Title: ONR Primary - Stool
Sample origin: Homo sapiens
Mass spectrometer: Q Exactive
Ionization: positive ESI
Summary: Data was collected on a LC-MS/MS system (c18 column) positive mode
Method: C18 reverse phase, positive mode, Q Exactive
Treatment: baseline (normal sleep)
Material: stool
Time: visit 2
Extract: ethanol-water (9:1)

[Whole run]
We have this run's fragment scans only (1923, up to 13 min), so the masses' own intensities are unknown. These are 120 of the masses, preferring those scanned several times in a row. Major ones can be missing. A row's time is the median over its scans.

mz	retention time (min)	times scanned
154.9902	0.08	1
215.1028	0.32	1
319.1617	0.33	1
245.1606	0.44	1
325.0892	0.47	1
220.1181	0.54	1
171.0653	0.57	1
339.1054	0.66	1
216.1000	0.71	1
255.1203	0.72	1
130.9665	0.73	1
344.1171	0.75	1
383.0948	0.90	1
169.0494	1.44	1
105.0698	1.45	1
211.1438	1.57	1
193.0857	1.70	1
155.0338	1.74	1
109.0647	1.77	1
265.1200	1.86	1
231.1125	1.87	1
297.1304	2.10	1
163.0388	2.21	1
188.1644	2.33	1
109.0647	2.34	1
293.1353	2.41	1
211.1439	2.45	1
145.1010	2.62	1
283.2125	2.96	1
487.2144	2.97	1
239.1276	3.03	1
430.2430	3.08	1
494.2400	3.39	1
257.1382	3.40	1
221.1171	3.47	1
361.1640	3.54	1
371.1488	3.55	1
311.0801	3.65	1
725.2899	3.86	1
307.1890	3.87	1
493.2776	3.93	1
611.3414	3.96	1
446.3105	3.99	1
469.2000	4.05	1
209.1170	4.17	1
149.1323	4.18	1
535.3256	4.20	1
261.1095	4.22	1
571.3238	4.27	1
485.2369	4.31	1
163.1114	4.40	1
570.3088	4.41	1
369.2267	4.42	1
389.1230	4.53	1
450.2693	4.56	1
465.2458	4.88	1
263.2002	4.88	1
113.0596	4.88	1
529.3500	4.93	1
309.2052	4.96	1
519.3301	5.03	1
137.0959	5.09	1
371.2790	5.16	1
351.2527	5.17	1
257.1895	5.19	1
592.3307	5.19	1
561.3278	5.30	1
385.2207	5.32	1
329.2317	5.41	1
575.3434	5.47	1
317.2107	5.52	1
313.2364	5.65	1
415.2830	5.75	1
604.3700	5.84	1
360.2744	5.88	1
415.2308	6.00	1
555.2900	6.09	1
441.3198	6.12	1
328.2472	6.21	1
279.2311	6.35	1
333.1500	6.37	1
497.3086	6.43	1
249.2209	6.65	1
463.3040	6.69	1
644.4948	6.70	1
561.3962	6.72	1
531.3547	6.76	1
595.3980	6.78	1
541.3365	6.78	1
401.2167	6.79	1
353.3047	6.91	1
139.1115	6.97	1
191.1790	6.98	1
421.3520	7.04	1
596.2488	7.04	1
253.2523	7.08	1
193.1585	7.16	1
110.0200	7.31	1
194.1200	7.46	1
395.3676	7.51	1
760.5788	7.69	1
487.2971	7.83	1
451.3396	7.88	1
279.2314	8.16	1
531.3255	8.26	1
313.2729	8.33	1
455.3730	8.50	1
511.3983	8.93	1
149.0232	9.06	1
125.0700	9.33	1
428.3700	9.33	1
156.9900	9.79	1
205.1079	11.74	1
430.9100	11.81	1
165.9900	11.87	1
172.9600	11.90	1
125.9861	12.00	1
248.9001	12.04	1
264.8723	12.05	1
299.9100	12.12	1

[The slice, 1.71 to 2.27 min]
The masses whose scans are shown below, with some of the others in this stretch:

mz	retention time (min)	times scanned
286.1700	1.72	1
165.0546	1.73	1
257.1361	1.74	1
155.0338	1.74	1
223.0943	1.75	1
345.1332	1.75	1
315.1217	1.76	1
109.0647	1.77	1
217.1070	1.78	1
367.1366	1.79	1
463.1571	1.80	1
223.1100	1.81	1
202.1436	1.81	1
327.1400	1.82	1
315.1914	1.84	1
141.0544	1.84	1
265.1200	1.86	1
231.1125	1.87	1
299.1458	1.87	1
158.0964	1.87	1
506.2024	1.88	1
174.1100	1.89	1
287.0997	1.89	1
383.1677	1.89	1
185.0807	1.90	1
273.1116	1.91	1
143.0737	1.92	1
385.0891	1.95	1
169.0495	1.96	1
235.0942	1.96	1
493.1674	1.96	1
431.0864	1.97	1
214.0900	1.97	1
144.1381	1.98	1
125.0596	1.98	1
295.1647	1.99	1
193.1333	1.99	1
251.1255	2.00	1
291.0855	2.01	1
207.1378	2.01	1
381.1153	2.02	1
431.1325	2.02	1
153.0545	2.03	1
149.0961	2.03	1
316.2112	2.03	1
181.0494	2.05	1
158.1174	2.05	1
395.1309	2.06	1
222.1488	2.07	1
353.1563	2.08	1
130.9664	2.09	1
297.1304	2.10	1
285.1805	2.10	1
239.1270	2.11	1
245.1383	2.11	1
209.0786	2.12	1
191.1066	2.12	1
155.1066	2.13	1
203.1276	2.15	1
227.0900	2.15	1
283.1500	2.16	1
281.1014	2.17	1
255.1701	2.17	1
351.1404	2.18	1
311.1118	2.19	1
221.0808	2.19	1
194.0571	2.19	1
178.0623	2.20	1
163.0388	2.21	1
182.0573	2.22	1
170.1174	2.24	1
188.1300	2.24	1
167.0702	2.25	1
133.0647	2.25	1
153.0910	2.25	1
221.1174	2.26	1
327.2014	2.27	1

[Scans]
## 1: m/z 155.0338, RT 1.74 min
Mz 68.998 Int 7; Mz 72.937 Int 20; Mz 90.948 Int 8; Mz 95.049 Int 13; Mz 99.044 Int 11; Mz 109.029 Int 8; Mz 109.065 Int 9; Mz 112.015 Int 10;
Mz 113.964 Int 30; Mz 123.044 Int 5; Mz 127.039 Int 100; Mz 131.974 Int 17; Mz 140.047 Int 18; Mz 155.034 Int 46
Ion C7H7O4+, likely [M+H]+ of C7H6O4; structure open. Estimated probability 0.95.
Assigned peaks: 68.998 C3HO2+ loss of C4H6O2 | 99.044 C5H7O2+ loss of C2O2 | 109.029 C6H5O2+ loss of CH2O2 | 127.039 C6H7O3+ loss of CO | 155.034 C7H7O4+ (precursor)

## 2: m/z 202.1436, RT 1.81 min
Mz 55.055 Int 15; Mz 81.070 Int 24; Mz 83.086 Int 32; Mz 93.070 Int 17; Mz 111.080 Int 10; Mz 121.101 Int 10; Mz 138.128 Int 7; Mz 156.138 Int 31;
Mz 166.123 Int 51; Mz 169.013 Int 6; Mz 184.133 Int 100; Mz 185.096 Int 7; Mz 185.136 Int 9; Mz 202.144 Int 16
Ion C10H20NO3+, likely [M+H]+ of C10H19NO3; structure open. Estimated probability 0.77.
Assigned peaks: 55.055 C4H7+ | 81.070 C6H9+ | 83.086 C6H11+ | 93.070 C7H9+ | 111.080 C7H11O+ loss of C3H9NO2 | 138.128 C9H16N+ loss of CH2O2 + H2O | 156.138 C9H18NO+ loss of CH2O2 | 166.123 C10H16NO+ loss of 2 H2O | 184.133 C10H18NO2+ loss of H2O | 202.144 C10H20NO3+ (precursor)

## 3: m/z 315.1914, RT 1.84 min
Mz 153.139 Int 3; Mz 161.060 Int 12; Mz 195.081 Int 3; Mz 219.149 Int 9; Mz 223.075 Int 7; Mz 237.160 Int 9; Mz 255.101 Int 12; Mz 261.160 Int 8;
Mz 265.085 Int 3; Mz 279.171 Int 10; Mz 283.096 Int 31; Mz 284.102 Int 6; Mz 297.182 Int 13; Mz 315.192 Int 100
Precursor loses H2O to 297.182, 2 H2O to 279.171, 3 H2O to 261.160. By mass alone: 153.139 C9H17N2+.

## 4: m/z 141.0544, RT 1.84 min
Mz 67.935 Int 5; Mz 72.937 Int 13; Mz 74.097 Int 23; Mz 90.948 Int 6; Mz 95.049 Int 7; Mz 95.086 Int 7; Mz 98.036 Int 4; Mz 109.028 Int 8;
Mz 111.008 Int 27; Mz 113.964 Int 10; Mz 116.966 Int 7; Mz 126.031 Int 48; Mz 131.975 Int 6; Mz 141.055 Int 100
Ion C7H9O3+, likely [M+H]+ of C7H8O3; structure open. Estimated probability 0.86.
Structure candidates for C7H8O3 [M+H]+, most likely first: 3-Methoxycatechol, COc1cccc(O)c1O 0.11 | 2-Methoxyhydroquinone, COc1cc(O)ccc1O 0.06 | 2-methoxyresorcinol, COc1c(O)cccc1O 0.05 | 4-Methoxybenzene-1,2-diol, COc1ccc(O)c(O)c1 0.04 | 4-methoxybenzene-1,3-diol, COc1ccc(O)cc1O 0.03 | other 0.71
Assigned peaks: 95.049 C6H7O+ loss of CH2O2 | 109.028 C6H5O2+ loss of CH4O | 111.008 C5H3O3+ loss of C2H6 | 126.031 C6H6O3+• | 141.055 C7H9O3+ (precursor)

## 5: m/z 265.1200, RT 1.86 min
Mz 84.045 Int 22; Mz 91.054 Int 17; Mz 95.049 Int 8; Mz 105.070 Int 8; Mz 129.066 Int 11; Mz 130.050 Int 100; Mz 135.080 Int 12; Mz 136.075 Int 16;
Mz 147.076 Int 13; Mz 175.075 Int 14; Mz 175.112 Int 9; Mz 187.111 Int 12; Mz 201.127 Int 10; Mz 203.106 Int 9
By mass alone: 147.076 C5H11N2O3+, 136.075 C8H10NO+, 135.080 C9H11O+, 130.050 C5H8NO3+, 129.066 C5H9N2O2+, 105.070 C8H9+, 95.049 C6H7O+, 91.054 C7H7+, 84.045 C4H6NO+. Often a marker: 136.075 (tyrosine immonium), 91.054 (benzyl or tropylium), 84.045 (glutamate or glutamine fragment); isomers are possible.

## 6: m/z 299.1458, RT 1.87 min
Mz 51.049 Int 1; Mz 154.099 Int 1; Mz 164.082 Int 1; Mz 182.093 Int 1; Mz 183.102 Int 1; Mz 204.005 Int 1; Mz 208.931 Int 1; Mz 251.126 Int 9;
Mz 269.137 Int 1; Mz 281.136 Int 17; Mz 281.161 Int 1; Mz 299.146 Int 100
Ion C13H24NaO6+, likely [M+Na]+ of C13H24O6; structure open. Estimated probability 0.92.
Assigned peaks: 183.102 C10H15O3+ | 251.126 C12H20NaO4+ loss of CH4O2 | 281.136 C13H22NaO5+ loss of H2O | 299.146 C13H24NaO6+ (precursor)

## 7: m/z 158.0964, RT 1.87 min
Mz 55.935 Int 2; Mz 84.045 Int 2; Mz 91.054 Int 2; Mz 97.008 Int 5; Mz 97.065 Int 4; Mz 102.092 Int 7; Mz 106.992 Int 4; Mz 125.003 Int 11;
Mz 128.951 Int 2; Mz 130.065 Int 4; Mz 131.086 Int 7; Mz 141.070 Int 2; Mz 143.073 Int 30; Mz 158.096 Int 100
Ion formula C11H12N+; adduct and structure open. Possibly formed in the source. Estimated probability 0.95.
Assigned peaks: 91.054 C7H7+ loss of C4H5N | 130.065 C9H8N+ loss of C2H4 | 131.086 C10H11+ loss of HCN | 141.070 C11H9+ loss of NH3 | 143.073 C10H9N+• | 158.096 C11H12N+ (precursor)

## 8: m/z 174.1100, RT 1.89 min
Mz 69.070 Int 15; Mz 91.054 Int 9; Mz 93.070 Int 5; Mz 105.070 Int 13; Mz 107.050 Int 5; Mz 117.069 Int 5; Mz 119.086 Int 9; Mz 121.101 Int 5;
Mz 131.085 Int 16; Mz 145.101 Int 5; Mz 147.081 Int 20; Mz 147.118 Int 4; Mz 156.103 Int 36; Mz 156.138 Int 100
No annotation.

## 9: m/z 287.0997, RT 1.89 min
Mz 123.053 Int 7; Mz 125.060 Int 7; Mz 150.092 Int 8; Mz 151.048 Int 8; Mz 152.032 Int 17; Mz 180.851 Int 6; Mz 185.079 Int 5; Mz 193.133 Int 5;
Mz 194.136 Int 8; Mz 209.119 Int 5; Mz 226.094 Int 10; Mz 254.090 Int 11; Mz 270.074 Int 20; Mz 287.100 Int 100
Tentatively Phenylacetylglutamine, NC(=O)CCC(NC(=O)Cc1ccccc1)C(=O)O or a related isomer (C13H16N2O4, [M+Na]+). Estimated probability 0.60. Class: Carboxylic acids and derivatives.
Structure candidates for C13H16N2O4 [M+Na]+, most likely first: Phenylacetylglutamine, NC(=O)CCC(NC(=O)Cc1ccccc1)C(=O)O 0.39 | other 0.61
Assigned peaks: 123.053 C4H8N2NaO+ | 125.060 C7H9O2+ | 150.092 C9H12NO+ | 151.048 C5H8N2NaO2+ | 152.032 C5H7NNaO3+ | 226.094 C10H14N2O4+• | 270.074 C13H13NNaO4+ loss of NH3 | 287.100 C13H16N2NaO4+ (precursor)

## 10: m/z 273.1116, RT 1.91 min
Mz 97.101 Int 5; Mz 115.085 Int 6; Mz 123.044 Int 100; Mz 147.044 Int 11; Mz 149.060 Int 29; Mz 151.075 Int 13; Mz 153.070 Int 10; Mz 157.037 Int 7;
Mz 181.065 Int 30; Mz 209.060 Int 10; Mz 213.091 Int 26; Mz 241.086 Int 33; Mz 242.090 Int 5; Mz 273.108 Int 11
Ion formula C16H17O4+; adduct and structure open. Estimated probability 1.00. Class: Stilbenes.
Assigned peaks: 123.044 C7H7O2+ | 147.044 C9H7O2+ | 149.060 C9H9O2+ | 151.075 C9H11O2+ | 153.070 C12H9+ | 181.065 C13H9O+ loss of C3H8O3 | 209.060 C14H9O2+ | 213.091 C14H13O2+ loss of C2H4O2 | 241.086 C15H13O3+ loss of CH4O

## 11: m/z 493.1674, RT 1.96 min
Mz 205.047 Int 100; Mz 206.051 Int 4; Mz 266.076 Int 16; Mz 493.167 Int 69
Ion C22H30NaO11+, likely [M+Na]+ of C22H30O11; structure open. Estimated probability 0.97.
Structure candidates for C22H30O11 [M+Na]+, most likely first: COc1cc(C(O)C(CO)Oc2c(OC)cc(C(O)C(O)CO)cc2OC)cc(OC)c1O (in silico) 0.18 | other 0.82
Assigned peaks: 205.047 C9H10NaO4+ | 266.076 C11H15NaO6+• | 493.167 C22H30NaO11+ (precursor)

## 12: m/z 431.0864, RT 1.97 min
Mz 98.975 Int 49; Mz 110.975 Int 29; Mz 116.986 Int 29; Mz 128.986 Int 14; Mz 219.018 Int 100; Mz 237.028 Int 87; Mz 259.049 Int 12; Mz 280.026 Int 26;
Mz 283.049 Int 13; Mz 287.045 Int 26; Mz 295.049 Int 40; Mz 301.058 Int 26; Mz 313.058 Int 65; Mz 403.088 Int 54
Likely metal adduct ion. Estimated probability 0.73.

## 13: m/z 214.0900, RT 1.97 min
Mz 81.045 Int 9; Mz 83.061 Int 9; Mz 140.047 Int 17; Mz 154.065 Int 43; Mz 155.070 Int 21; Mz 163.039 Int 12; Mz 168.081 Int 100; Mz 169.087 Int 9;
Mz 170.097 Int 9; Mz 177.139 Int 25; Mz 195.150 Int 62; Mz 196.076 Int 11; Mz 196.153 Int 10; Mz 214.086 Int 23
Unknown.

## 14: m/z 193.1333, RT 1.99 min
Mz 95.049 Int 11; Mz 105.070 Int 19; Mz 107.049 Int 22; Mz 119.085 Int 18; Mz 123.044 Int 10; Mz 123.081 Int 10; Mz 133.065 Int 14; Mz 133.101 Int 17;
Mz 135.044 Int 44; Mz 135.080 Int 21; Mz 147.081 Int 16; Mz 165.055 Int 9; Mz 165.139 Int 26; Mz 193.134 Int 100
Ion formula probably C11H17N2O+. Estimated probability 0.63.
Assigned peaks: 95.049 C6H7O+ loss of C5H10N2 | 105.070 C8H9+ loss of C3H8N2O | 107.049 C7H7O+ loss of C4H10N2 | 119.085 C9H11+ loss of C2H6N2O | 123.081 C8H11O+ loss of C3H6N2 | 133.065 C9H9O+ loss of C2H8N2 | 133.101 C10H13+ loss of CH4N2O | 135.080 C9H11O+ loss of C2H6N2 | 147.081 C10H11O+ loss of CH6N2 | 165.139 C10H17N2+ loss of CO | 193.134 C11H17N2O+ (precursor)

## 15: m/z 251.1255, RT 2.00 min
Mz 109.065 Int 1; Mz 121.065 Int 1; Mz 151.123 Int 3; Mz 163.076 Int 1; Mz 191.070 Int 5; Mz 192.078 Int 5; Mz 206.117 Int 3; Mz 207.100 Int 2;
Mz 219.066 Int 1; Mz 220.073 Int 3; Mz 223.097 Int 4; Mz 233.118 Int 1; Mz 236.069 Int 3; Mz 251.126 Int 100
By mass alone: 109.065 C7H9O+.

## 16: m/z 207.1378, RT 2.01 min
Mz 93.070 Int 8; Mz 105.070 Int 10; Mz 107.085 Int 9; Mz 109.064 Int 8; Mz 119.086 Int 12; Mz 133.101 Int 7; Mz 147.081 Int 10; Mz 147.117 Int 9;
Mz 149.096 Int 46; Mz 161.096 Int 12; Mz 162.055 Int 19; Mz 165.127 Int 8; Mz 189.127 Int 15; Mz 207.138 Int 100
Ion C13H19O2+, likely [M+H]+ of C13H18O2; structure open. Estimated probability 0.78.
Structure candidates for C13H18O2 [M+H]+, most likely first: 4-Oxo-b-ionone, CC(=O)C=CC1=C(C)C(=O)CCC1(C)C 0.07 | CC1=CCC2(O1)C(C)=CC(=O)CC2(C)C 0.06 | 3,5,5-trimethyl-4-[(E)-3-oxobut-1-enyl]cyclohex-3-en-1-one, CC(=O)C=CC1=C(C)CC(=O)CC1(C)C 0.05 | other 0.82
Assigned peaks: 93.070 C7H9+ | 105.070 C8H9+ | 107.085 C8H11+ | 109.064 C7H9O+ loss of C6H10O | 119.086 C9H11+ loss of C4H8O2 | 133.101 C10H13+ loss of C3H6O2 | 147.081 C10H11O+ loss of C3H8O | 147.117 C11H15+ loss of C2H4O2 | 149.096 C10H13O+ loss of C3H6O | 161.096 C11H13O+ loss of C2H6O | 165.127 C11H17O+ loss of C2H2O | 189.127 C13H17O+ loss of H2O | 207.138 C13H19O2+ (precursor)

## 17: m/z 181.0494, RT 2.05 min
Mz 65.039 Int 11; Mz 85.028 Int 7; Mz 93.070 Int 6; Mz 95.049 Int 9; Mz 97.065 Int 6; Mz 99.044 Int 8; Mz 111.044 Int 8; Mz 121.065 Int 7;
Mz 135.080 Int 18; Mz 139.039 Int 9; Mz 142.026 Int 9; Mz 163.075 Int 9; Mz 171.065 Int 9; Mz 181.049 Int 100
Ion formula C9H9O4+; adduct and structure open. Estimated probability 1.00.
Assigned peaks: 65.039 C5H5+ | 85.028 C4H5O2+ loss of C5H4O2 | 93.070 C7H9+ loss of C2O4 | 95.049 C6H7O+ loss of C3H2O3 | 97.065 C6H9O+ loss of C3O3 | 99.044 C5H7O2+ loss of C4H2O2 | 111.044 C6H7O2+ loss of C3H2O2 | 139.039 C7H7O3+ loss of C2H2O | 142.026 C6H6O4+• | 181.049 C9H9O4+ (precursor)

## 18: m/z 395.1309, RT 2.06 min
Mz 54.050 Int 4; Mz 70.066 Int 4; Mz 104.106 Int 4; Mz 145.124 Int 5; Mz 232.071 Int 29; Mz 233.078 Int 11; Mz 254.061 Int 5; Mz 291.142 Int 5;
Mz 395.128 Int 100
Precursor loses C6H10O5 to 233.078. By mass alone: 70.066 C4H8N+.

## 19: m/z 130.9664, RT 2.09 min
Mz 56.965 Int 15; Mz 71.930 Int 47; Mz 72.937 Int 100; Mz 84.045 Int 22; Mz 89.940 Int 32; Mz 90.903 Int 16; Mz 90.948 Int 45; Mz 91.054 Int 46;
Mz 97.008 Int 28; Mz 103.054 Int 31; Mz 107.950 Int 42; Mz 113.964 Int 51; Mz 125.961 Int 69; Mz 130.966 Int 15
Likely inorganic or metal-containing ion. Estimated probability 0.80.

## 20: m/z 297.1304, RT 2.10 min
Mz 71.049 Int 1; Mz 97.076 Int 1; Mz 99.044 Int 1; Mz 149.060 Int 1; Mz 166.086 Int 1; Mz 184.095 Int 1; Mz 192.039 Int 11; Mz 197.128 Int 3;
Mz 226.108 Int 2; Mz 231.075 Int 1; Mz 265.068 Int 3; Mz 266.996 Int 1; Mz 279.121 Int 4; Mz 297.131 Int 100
Ion C13H22NaO6+, likely [M+Na]+ of C13H22O6; structure open. A better scan would help confirm this. Estimated probability 0.89.
Assigned peaks: 71.049 C4H7O+ | 99.044 C5H7O2+ | 149.060 C9H9O2+ | 279.121 C13H20NaO5+ loss of H2O | 297.131 C13H22NaO6+ (precursor)

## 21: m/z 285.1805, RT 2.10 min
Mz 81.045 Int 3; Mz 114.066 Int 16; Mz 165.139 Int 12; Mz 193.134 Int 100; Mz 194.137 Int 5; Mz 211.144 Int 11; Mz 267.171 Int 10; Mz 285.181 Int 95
Ion C14H25N2O4+, likely [M+H]+ of C14H24N2O4; structure open. Estimated probability 0.71.
Assigned peaks: 165.139 C10H17N2+ | 193.134 C11H17N2O+ loss of C3H8O3 | 211.144 C11H19N2O2+ loss of C3H6O2 | 267.171 C14H23N2O3+ loss of H2O | 285.181 C14H25N2O4+ (precursor)

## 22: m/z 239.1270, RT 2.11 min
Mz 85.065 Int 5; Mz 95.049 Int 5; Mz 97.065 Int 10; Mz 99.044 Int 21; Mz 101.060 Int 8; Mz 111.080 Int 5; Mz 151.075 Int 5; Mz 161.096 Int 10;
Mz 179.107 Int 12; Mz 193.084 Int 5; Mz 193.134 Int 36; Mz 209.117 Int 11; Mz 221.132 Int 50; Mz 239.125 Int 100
Precursor loses CH2O to 209.117, C2H4O2 to 179.107. By mass alone: 111.080 C7H11O+, 101.060 C5H9O2+, 99.044 C5H7O2+, 97.065 C6H9O+, 95.049 C6H7O+, 85.065 C5H9O+.

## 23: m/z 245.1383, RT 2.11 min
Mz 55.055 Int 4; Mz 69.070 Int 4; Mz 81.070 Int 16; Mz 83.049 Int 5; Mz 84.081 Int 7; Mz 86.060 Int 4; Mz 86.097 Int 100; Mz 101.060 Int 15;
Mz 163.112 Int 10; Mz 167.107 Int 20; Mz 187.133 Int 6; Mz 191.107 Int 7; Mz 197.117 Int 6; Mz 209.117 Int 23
Precursor loses 2 H2O to 209.117. By mass alone: 167.107 C10H15O2+, 101.060 C5H9O2+, 86.097 C5H12N+, 84.081 C5H10N+, 81.070 C6H9+. Often a marker: 86.097 (leucine or isoleucine immonium); isomers are possible.

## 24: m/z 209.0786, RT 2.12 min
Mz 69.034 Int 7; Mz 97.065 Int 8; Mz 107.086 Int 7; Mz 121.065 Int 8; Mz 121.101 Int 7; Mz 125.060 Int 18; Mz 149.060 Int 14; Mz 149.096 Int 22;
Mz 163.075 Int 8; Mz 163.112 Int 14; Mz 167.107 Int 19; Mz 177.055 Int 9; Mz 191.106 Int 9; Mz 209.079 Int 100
By mass alone: 125.060 C7H9O2+, 107.086 C8H11+, 97.065 C6H9O+, 69.034 C4H5O+.

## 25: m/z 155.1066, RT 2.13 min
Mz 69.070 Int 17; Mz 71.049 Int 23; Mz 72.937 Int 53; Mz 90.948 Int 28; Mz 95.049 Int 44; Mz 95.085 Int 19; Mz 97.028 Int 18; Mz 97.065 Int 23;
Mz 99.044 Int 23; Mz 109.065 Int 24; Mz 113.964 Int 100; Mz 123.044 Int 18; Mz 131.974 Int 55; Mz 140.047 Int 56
Ion C9H15O2+, likely [M+H]+ of C9H14O2; structure open. Much of the strong signal is not assigned to this ion.

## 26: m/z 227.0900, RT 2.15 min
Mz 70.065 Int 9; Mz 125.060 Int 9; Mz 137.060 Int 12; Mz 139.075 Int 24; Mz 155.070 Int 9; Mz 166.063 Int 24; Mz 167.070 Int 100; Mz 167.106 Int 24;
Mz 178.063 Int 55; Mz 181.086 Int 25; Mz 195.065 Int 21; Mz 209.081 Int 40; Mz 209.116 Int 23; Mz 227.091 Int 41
Ion C11H15O5+, likely [M+H]+ of C11H14O5; structure open. Estimated probability 0.81.
Assigned peaks: 125.060 C7H9O2+ | 137.060 C8H9O2+ loss of C3H6O3 | 139.075 C8H11O2+ loss of C3H4O3 | 155.070 C8H11O3+ loss of C3H4O2 | 166.063 C9H10O3+• | 167.070 C9H11O3+ loss of C2H4O2 | 178.063 C10H10O3+• | 181.086 C10H13O3+ loss of CH2O2 | 195.065 C10H11O4+ loss of CH4O | 209.081 C11H13O4+ loss of H2O | 227.091 C11H15O5+ (precursor)

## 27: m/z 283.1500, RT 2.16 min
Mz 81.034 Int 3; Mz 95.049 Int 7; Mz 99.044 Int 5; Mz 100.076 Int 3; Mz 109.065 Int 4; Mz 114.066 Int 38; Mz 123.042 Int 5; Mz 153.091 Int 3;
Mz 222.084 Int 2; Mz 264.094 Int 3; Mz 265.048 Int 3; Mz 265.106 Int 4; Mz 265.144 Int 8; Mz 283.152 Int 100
By mass alone: 114.066 C4H8N3O+, 100.076 C5H10NO+, 99.044 C5H7O2+, 81.034 C5H5O+.

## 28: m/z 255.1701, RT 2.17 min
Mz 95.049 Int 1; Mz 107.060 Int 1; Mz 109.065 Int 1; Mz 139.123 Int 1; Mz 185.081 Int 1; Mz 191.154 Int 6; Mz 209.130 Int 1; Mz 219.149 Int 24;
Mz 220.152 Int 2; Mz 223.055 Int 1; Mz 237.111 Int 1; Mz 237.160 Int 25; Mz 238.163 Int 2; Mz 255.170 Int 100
Ion formula C13H23N2O3+; adduct and structure open. Estimated probability 0.98.
Assigned peaks: 191.154 C12H19N2+ loss of CH2O2 + H2O | 219.149 C13H19N2O+ loss of 2 H2O | 237.160 C13H21N2O2+ loss of H2O | 255.170 C13H23N2O3+ (precursor)

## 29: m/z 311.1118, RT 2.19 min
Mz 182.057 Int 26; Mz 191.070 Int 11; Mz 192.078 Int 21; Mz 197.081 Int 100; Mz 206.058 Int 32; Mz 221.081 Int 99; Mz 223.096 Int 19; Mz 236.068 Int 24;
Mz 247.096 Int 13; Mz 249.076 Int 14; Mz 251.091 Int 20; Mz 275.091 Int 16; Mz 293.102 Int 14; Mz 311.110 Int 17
Ion formula C15H19O7+; adduct and structure open. Estimated probability 0.99.
Assigned peaks: 182.057 C9H10O4+• | 191.070 C11H11O3+ | 192.078 C11H12O3+• | 197.081 C10H13O4+ | 206.058 C11H10O4+• | 221.081 C12H13O4+ loss of C3H6O3 | 223.096 C12H15O4+ loss of C3H4O3 | 236.068 C12H12O5+• | 247.096 C14H15O4+ loss of CH2O2 + H2O | 249.076 C13H13O5+ loss of C2H6O2 | 251.091 C13H15O5+ loss of C2H4O2 | 275.091 C15H15O5+ loss of 2 H2O | 293.102 C15H17O6+ loss of H2O | 311.110 C15H19O7+ (precursor)

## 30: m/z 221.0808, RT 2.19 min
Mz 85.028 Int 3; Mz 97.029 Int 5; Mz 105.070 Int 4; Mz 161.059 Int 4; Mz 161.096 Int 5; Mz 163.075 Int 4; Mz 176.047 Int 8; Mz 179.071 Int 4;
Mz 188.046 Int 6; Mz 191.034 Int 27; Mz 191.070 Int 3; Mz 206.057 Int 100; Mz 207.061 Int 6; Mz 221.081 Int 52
Ion formula C12H13O4+; adduct and structure open. Estimated probability 1.00.
Assigned peaks: 97.029 C5H5O2+ | 163.075 C10H11O2+ loss of C2H2O2 | 191.034 C10H7O4+ loss of C2H6 | 206.057 C11H10O4+• | 221.081 C12H13O4+ (precursor)

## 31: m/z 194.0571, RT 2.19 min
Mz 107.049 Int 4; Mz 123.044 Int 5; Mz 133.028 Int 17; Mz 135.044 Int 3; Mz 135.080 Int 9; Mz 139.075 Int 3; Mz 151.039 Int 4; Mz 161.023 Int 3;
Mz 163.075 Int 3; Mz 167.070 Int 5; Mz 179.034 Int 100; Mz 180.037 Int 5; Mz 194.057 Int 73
Likely calcium adduct ion: CaC4H14N2O4+. Estimated probability 0.63.

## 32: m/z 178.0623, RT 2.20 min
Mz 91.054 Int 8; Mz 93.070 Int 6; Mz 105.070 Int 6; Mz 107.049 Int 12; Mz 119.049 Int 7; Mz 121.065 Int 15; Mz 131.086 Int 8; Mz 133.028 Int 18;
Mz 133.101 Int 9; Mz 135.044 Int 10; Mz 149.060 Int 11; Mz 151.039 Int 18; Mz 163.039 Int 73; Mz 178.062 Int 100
By mass alone: 121.065 C8H9O+, 107.049 C7H7O+, 105.070 C8H9+. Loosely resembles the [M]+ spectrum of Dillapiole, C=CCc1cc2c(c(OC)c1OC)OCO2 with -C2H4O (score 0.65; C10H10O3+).

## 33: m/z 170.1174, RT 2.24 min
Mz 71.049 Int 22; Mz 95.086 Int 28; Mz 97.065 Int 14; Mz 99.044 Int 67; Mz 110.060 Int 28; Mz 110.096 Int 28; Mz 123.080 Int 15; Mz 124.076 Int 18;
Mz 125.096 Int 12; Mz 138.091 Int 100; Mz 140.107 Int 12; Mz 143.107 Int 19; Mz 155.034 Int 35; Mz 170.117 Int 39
Ion formula C9H16NO2+; adduct and structure open. A better scan would help confirm this. Estimated probability 0.97.
Assigned peaks: 71.049 C4H7O+ loss of C5H9NO | 95.086 C7H11+ loss of C2H5NO2 | 97.065 C6H9O+ loss of C3H7NO | 99.044 C5H7O2+ loss of C4H9N | 110.060 C6H8NO+ loss of C3H8O | 110.096 C7H12N+ loss of C2H4O2 | 123.080 C8H11O+ loss of CH5NO | 124.076 C7H10NO+ loss of C2H6O | 125.096 C8H13O+ loss of CH3NO | 138.091 C8H12NO+ loss of CH4O | 140.107 C8H14NO+ loss of CH2O | 143.107 C8H15O2+ loss of HCN | 170.117 C9H16NO2+ (precursor)

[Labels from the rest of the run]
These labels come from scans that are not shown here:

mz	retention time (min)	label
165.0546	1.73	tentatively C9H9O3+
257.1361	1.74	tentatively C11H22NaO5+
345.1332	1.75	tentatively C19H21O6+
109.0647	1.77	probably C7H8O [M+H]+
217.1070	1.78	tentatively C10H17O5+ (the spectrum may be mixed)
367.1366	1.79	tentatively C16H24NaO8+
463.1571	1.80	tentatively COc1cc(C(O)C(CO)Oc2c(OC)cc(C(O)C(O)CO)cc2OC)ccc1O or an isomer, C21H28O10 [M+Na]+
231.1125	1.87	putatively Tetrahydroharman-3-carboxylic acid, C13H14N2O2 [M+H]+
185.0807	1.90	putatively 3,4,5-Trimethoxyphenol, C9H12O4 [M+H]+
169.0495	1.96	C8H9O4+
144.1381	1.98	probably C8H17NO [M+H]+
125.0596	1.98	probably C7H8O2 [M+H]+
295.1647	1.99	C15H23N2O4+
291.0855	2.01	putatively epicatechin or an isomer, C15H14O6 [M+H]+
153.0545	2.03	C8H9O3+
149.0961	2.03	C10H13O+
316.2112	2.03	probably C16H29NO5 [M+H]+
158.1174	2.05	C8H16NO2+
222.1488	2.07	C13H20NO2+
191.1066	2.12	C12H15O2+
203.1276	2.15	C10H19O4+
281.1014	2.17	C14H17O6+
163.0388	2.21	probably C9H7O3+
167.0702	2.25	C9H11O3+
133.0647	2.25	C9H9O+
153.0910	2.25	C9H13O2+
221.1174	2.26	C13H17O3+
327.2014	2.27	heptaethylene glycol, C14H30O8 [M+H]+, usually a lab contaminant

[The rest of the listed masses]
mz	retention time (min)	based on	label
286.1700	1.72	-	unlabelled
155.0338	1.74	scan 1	probably C7H6O4 [M+H]+
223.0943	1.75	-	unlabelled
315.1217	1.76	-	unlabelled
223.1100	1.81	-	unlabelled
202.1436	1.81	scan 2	probably C10H19NO3 [M+H]+
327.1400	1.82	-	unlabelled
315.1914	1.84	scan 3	unlabelled
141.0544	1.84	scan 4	probably C7H8O3 [M+H]+
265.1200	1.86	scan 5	unlabelled
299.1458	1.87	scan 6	probably C13H24O6 [M+Na]+
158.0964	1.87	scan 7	C11H12N+
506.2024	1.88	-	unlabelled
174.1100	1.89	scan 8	unlabelled
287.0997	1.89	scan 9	tentatively Phenylacetylglutamine or an isomer, C13H16N2O4 [M+Na]+
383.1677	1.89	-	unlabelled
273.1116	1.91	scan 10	C16H17O4+
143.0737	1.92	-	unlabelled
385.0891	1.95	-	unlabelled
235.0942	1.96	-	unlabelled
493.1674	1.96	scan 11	probably C22H30O11 [M+Na]+
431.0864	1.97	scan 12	probably a metal adduct ion
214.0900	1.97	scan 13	unlabelled
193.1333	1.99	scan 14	tentatively C11H17N2O+
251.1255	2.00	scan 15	unlabelled
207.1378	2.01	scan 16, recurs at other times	probably C13H18O2 [M+H]+ (perhaps background, or a peak's tail)
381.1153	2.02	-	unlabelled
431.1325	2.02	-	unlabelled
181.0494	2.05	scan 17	C9H9O4+
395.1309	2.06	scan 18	unlabelled
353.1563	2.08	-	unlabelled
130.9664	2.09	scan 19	probably an inorganic or metal-containing ion
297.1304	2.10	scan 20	probably C13H22O6 [M+Na]+
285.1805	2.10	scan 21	probably C14H24N2O4 [M+H]+
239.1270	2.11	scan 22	unlabelled
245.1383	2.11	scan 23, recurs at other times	unlabelled (perhaps background, or a peak's tail)
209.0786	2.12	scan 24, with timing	probably [M+H-H2O]+ of the molecule that gives 227.0900 (C11H14O5)
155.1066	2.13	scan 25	probably C9H14O2 [M+H]+ (the spectrum may be mixed)
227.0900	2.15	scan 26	probably C11H14O5 [M+H]+
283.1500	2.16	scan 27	unlabelled
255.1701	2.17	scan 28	C13H23N2O3+
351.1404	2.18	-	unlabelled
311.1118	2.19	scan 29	C15H19O7+
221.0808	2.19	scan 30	C12H13O4+
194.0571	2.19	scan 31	probably a calcium adduct ion
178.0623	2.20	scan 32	unlabelled
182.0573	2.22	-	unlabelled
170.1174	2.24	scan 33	probably C9H16NO2+
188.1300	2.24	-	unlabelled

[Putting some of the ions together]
- At 2.15 min, 2 masses probably come from one molecule, C11H14O5: 227.0900 [M+H]+ and 209.0786 [M+H-H2O]+.